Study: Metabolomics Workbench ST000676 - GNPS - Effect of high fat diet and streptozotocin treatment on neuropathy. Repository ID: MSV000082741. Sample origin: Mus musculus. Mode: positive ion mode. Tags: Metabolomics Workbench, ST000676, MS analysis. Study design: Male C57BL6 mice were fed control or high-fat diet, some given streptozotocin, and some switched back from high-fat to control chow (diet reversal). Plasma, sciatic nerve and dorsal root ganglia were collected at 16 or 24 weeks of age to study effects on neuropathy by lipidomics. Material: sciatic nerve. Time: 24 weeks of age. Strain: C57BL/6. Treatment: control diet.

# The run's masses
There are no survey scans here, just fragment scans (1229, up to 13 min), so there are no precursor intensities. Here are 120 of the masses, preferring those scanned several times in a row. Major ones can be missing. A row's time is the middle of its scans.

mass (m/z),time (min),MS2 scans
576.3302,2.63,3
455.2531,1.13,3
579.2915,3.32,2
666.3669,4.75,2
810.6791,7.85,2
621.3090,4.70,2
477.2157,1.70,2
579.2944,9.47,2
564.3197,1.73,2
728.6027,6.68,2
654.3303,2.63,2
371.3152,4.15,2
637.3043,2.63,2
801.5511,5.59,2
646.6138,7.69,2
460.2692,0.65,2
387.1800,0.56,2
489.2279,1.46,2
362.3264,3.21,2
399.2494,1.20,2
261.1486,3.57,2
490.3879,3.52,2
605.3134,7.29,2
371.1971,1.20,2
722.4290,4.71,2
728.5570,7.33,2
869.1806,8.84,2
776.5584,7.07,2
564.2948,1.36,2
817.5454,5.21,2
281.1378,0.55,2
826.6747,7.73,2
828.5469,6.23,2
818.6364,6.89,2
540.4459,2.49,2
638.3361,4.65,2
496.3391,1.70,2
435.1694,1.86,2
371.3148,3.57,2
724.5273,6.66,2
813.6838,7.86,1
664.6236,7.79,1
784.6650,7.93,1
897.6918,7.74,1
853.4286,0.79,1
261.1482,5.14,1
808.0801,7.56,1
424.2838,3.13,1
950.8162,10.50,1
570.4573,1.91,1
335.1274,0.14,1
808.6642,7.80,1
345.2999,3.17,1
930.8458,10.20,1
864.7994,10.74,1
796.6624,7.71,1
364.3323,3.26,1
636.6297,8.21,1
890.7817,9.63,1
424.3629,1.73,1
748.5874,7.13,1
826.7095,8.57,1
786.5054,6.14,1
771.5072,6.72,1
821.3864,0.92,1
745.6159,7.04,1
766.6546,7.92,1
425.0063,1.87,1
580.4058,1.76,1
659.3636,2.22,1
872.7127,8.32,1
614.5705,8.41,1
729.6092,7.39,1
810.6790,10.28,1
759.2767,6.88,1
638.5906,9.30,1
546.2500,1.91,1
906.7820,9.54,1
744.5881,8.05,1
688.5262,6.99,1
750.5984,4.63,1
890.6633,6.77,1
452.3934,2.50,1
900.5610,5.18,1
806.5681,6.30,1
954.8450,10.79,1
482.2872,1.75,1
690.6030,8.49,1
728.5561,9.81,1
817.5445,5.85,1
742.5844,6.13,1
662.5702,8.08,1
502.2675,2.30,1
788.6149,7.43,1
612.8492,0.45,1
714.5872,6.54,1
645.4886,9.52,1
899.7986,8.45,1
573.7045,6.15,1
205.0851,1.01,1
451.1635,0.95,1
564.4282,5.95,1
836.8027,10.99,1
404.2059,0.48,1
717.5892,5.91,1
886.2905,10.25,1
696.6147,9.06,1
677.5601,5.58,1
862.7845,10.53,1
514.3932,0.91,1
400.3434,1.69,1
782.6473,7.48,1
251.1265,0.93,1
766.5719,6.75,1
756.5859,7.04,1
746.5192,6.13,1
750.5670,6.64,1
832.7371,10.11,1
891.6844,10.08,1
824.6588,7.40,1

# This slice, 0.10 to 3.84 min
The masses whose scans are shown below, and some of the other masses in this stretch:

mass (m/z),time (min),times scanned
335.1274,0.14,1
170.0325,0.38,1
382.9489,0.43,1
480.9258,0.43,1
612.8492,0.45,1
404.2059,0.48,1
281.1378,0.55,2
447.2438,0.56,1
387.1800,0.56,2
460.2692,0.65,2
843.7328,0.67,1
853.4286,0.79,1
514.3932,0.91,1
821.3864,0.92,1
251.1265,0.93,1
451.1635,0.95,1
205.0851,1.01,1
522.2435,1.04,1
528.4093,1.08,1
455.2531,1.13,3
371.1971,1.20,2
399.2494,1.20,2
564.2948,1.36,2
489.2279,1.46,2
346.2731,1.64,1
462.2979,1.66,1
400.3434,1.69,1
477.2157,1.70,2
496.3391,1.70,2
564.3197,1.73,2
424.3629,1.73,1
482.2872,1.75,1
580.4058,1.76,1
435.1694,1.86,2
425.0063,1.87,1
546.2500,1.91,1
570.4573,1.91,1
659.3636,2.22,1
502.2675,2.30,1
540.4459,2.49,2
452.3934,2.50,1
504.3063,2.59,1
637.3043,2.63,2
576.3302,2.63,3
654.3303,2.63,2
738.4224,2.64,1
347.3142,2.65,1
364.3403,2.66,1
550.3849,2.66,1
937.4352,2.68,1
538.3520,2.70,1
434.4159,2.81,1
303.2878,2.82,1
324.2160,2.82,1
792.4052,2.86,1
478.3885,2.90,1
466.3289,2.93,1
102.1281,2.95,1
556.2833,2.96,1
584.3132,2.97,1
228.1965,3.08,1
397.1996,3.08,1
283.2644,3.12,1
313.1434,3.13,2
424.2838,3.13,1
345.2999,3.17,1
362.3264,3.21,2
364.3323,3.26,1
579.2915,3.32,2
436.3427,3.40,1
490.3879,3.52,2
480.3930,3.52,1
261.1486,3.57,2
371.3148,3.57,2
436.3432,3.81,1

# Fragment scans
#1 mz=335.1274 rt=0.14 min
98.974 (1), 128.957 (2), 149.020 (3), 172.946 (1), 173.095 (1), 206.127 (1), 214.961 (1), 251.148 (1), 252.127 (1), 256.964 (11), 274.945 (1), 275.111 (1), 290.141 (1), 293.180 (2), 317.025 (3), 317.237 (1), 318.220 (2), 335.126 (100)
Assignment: Best ion formula, uncertain: C19H20NaO4+. This ion alone may not settle the call.

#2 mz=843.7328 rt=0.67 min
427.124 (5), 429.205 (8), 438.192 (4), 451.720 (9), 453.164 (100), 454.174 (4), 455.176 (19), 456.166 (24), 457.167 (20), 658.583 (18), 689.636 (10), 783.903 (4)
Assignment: Best ion formula, uncertain: C49H100N2O6P+.

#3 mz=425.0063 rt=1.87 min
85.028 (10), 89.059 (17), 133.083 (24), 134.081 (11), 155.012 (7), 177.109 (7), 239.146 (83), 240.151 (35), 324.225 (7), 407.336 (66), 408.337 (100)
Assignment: Low-mass fragments fit 134.081 C5H12NO3+, 89.059 C4H9O2+, 85.028 C4H5O2+.

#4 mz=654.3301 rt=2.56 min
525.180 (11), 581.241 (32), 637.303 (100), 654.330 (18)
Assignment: Losses from the precursor: NH3 to 637.303. Peaks explained: 637.303 C33H51O8P2+, 581.241 C29H43O8P2+. Tentatively CC(C)(C)c1ccc(OP2(=O)OCC3(CO2)COP(=O)(Oc2ccc(C(C)(C)C)cc2C(C)(C)C)OC3)c(C(C)(C)C)c1 (C33H50O8P2, [M+NH4]+). Confidence 0.63.
Chance of each structure for C33H50O8P2 [M+NH4]+:
- CC(C)(C)c1ccc(OP2(=O)OCC3(CO2)COP(=O)(Oc2ccc(C(C)(C)C)cc2C(C)(C)C)OC3)c(C(C)(C)C)c1, p=0.63
- something else, p=0.37

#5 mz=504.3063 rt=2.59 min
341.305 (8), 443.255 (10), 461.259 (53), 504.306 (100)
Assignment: Peaks explained: 443.255 C21H41NaO6P+, 341.305 C21H41O3+. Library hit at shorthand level: LPE 18:0 | C23H48NO7P | [M+Na]+.

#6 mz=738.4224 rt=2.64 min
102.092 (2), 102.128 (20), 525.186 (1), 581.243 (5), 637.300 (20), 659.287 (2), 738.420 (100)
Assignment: Low-mass fragments fit 102.128 C6H16N+, 102.092 C5H12NO+.

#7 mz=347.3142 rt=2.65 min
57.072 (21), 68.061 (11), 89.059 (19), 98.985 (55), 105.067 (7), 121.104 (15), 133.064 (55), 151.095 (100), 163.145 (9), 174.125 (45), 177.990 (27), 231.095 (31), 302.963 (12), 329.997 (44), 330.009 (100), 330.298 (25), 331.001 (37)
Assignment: The ion is C20H43O4+. This scan alone may not settle the call.

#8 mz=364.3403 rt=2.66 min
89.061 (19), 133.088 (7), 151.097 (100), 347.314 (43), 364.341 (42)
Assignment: Losses from the precursor: NH3 to 347.314. Likely 2-[2-(2-tetradecoxyethoxy)ethoxy]ethanol, CCCCCCCCCCCCCCOCCOCCOCCO or a close isomer (C20H42O4, [M+NH4]+). Confidence 0.72.

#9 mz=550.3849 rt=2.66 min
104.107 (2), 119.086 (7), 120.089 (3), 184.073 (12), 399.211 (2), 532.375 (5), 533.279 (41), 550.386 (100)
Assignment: Losses from the precursor: H2O to 532.375. Fragments: 532.375 C28H55NO6P+, 184.073 C5H15NO4P+, 119.086 C9H11+, 104.107 C5H14NO+. The ion is C28H57NO7P+.

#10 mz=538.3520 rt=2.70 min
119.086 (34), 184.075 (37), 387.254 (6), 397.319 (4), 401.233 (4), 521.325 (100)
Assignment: Losses from the precursor: NH3 to 521.325. Low-mass fragments fit 119.086 C9H11+. Ranked ion formulas (unconfirmed): C25H52N3O7S+ 0.09.

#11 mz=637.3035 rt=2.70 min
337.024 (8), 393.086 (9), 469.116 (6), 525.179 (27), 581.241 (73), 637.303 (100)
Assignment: Appears at about the same time as scan 4, and together they fit one molecule, C33H50O8P2, as [M+NH4]+ there and [M+H]+ here. The ion is then C33H51O8P2+.

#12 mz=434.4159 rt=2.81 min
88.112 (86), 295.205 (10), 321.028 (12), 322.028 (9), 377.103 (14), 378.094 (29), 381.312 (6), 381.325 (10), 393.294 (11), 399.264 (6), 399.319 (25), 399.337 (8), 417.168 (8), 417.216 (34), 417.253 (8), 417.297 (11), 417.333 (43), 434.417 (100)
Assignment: Low-mass fragments fit 88.112 C5H14N+.

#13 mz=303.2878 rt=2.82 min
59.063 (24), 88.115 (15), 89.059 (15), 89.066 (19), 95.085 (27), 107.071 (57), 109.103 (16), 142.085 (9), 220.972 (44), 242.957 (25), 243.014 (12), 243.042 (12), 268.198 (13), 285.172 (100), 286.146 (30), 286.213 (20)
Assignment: Best ion formula, uncertain: C18H39O3+. This ion alone may not settle the call.

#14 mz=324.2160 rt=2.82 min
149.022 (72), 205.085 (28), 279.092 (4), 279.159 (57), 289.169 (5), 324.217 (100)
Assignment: Losses from the precursor: C2H7N to 279.159. The ion is C18H30NO4+. This scan alone may not settle the call. Confidence 0.95.

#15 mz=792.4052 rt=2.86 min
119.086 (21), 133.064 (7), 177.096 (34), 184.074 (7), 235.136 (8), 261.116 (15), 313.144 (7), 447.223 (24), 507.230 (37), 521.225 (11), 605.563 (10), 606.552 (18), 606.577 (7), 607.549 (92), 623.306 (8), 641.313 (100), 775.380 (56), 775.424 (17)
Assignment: Losses from the precursor: NH3 to 775.380. Low-mass fragments fit 119.086 C9H11+.

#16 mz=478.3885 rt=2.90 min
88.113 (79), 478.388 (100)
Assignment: Best ion formula, uncertain: C29H52NO4+. Confidence 0.63.

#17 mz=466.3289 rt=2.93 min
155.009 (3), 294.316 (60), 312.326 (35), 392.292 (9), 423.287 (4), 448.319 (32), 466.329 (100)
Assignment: Fragment formulas: 448.319 C23H47NO5P+, 392.292 C20H43NO4P+, 312.326 C20H42NO+, 294.316 C20H40N+. C23H49NO6P+; most likely C23H48NO6P as [M+H]+. No structure assigned. Confidence 0.98.

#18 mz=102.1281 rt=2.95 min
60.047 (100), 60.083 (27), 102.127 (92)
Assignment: Best ion formula, uncertain: C6H16N+. Some main peaks are unassigned, so the spectrum may be mixed.

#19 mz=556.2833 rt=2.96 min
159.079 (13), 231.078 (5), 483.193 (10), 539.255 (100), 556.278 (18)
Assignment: Losses from the precursor: NH3 to 539.255. Ranked ion formulas (unconfirmed): C30H42N3O5S+ 0.22.

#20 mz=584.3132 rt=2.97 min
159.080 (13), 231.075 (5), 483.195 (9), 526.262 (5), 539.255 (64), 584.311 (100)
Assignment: Losses from the precursor: C2H7N to 539.255.

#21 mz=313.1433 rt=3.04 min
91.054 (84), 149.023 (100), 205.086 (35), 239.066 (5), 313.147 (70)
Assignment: Ranked ion formulas (unconfirmed): C19H21O4+ 0.84. Top candidate: [M+H]+ of C19H20O4. Assuming C19H21O4+: assigned ions: 205.086 C12H13O3+, 149.023 C8H5O3+, 91.054 C7H7+.

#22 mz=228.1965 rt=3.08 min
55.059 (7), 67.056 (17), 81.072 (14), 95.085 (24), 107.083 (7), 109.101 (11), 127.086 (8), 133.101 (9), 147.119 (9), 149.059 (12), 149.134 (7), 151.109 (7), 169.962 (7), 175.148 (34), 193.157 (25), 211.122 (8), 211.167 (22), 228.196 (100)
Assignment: The ion is C13H26NO2+. This scan alone may not settle the call.

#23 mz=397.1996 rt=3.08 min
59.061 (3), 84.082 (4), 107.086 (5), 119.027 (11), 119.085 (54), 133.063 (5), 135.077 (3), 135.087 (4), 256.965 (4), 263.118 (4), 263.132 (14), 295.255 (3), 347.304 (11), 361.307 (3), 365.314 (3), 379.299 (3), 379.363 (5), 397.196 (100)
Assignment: Low-mass fragments fit 119.085 C9H11+, 107.086 C8H11+, 84.082 C5H10N+, 59.061 C2H7N2+.

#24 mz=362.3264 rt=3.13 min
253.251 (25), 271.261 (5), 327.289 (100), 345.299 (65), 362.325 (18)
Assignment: Losses from the precursor: NH3 to 345.299, H2O + NH3 to 327.289. Peaks explained: 345.299 C20H41O4+, 327.289 C20H39O3+, 271.261 C17H35O2+, 253.251 C17H33O+. Probably MG 17:0, C20H40O4, as [M+NH4]+. Confidence 0.83.

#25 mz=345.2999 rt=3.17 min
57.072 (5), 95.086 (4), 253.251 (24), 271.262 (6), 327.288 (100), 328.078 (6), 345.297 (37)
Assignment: Comes out with scan 24, and together they fit one molecule, C20H40O4, as [M+NH4]+ there and [M+H]+ here. The ion is then C20H41O4+.

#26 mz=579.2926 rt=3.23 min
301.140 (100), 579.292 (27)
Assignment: The ion is C32H44NaO8+. Confidence 0.92.

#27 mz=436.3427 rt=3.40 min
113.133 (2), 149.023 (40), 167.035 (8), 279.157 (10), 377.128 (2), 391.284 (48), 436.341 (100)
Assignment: Fragments: 391.284 C24H39O4+, 149.023 C8H5O3+. C26H46NO4+; most likely C26H42O4 as [M+NH4]+. No structure assigned. Confidence 0.94.

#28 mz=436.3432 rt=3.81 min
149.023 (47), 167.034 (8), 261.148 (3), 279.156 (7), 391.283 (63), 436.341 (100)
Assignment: Assigned product ions: 391.283 C24H39O4+, 167.034 C8H7O4+, 149.023 C8H5O3+. C26H46NO4+; most likely C26H42O4 as [M+NH4]+. No structure assigned. Confidence 0.94.

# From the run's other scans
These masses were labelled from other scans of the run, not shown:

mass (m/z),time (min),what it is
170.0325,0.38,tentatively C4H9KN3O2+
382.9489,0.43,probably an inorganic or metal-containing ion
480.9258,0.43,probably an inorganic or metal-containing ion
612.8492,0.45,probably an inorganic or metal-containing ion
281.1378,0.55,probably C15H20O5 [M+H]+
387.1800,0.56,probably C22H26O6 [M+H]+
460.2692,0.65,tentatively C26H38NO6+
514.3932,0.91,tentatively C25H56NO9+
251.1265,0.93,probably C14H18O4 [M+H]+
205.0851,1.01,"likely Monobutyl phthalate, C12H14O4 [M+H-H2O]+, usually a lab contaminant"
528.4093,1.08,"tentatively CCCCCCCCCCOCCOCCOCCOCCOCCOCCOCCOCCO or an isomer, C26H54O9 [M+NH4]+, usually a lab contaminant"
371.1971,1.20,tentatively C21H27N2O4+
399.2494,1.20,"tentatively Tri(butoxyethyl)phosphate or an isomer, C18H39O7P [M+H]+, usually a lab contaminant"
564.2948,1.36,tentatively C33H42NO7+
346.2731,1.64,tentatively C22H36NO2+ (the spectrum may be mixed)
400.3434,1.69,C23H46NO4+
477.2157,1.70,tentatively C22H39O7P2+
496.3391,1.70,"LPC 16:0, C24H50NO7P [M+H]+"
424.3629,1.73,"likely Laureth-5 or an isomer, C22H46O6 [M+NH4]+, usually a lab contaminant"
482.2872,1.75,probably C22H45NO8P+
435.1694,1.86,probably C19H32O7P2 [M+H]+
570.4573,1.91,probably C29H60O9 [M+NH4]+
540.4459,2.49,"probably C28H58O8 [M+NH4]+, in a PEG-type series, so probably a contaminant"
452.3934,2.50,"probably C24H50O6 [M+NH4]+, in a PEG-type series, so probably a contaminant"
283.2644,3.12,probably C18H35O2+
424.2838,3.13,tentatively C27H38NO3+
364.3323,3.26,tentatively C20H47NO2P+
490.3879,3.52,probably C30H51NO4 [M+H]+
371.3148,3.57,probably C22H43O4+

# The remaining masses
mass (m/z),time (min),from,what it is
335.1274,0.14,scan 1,tentatively C19H20NaO4+
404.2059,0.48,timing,probably [M+NH4]+ of the molecule that gives 387.1800 (C22H26O6)
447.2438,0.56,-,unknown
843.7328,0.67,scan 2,tentatively C49H100N2O6P+
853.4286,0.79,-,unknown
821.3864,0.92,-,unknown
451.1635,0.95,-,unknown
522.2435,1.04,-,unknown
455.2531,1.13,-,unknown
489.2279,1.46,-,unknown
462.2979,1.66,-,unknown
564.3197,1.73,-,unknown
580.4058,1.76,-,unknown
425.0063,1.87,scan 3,unknown
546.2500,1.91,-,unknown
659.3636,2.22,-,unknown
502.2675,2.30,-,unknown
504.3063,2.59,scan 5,"putatively LPE 18:0, C23H48NO7P [M+Na]+"
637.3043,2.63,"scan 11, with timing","probably [M+H]+ of the molecule that gives 654.3303 (C33H50O8P2), usually a lab contaminant"
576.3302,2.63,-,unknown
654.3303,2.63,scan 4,"tentatively CC(C)(C)c1ccc(OP2(=O)OCC3(CO2)COP(=O)(Oc2ccc(C(C)(C)C)cc2C(C)(C)C)OC3)c(C(C)(C)C)c1, C33H50O8P2 [M+NH4]+, usually a lab contaminant"
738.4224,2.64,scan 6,unknown
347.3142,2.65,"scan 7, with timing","probably [M+H]+ of the molecule that gives 364.3403 (likely 2-[2-(2-tetradecoxyethoxy)ethoxy]ethanol or an isomer), usually a lab contaminant"
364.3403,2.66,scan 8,"likely 2-[2-(2-tetradecoxyethoxy)ethoxy]ethanol or an isomer, C20H42O4 [M+NH4]+, usually a lab contaminant"
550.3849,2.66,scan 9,probably C28H57NO7P+
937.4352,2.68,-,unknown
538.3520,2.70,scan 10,unknown
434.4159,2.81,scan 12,unknown
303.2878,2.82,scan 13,tentatively C18H39O3+
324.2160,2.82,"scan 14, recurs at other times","probably C18H30NO4+ (perhaps background, or a peak's tail)"
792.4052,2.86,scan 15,unknown
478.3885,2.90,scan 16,tentatively C29H52NO4+
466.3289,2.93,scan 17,probably C23H48NO6P [M+H]+
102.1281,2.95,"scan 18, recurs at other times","tentatively C6H16N+ (the spectrum may be mixed) (perhaps background, or a peak's tail)"
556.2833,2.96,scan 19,unknown
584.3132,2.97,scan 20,unknown
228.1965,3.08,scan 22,probably C13H26NO2+
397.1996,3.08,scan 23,unknown
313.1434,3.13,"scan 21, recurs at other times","unknown (perhaps background, or a peak's tail)"
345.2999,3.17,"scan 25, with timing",probably [M+H]+ of the molecule that gives 362.3264 (likely MG 17:0)
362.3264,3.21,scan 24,"likely MG 17:0, C20H40O4 [M+NH4]+"
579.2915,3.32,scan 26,C32H44NaO8+
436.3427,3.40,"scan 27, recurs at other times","probably C26H42O4 [M+NH4]+ (perhaps background, or a peak's tail)"
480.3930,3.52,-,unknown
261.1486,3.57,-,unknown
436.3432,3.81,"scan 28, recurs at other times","probably C26H42O4 [M+NH4]+ (perhaps background, or a peak's tail)"

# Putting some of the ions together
- At 0.56 min, 2 masses probably come from one molecule, C22H26O6: 387.1800 [M+H]+ and 404.2059 [M+NH4]+.
- At 2.63 min, 2 masses probably come from one molecule, tentatively CC(C)(C)c1ccc(OP2(=O)OCC3(CO2)COP(=O)(Oc2ccc(C(C)(C)C)cc2C(C)(C)C)OC3)c(C(C)(C)C)c1 (C33H50O8P2), usually a lab contaminant: 654.3303 [M+NH4]+ and 637.3043 [M+H]+.
- At 2.66 min, 2 masses probably come from one molecule, likely 2-[2-(2-tetradecoxyethoxy)ethoxy]ethanol or an isomer (C20H42O4), usually a lab contaminant: 364.3403 [M+NH4]+ and 347.3142 [M+H]+.
- At 3.21 min, 2 masses probably come from one molecule, likely MG 17:0 (C20H40O4): 362.3264 [M+NH4]+ and 345.2999 [M+H]+.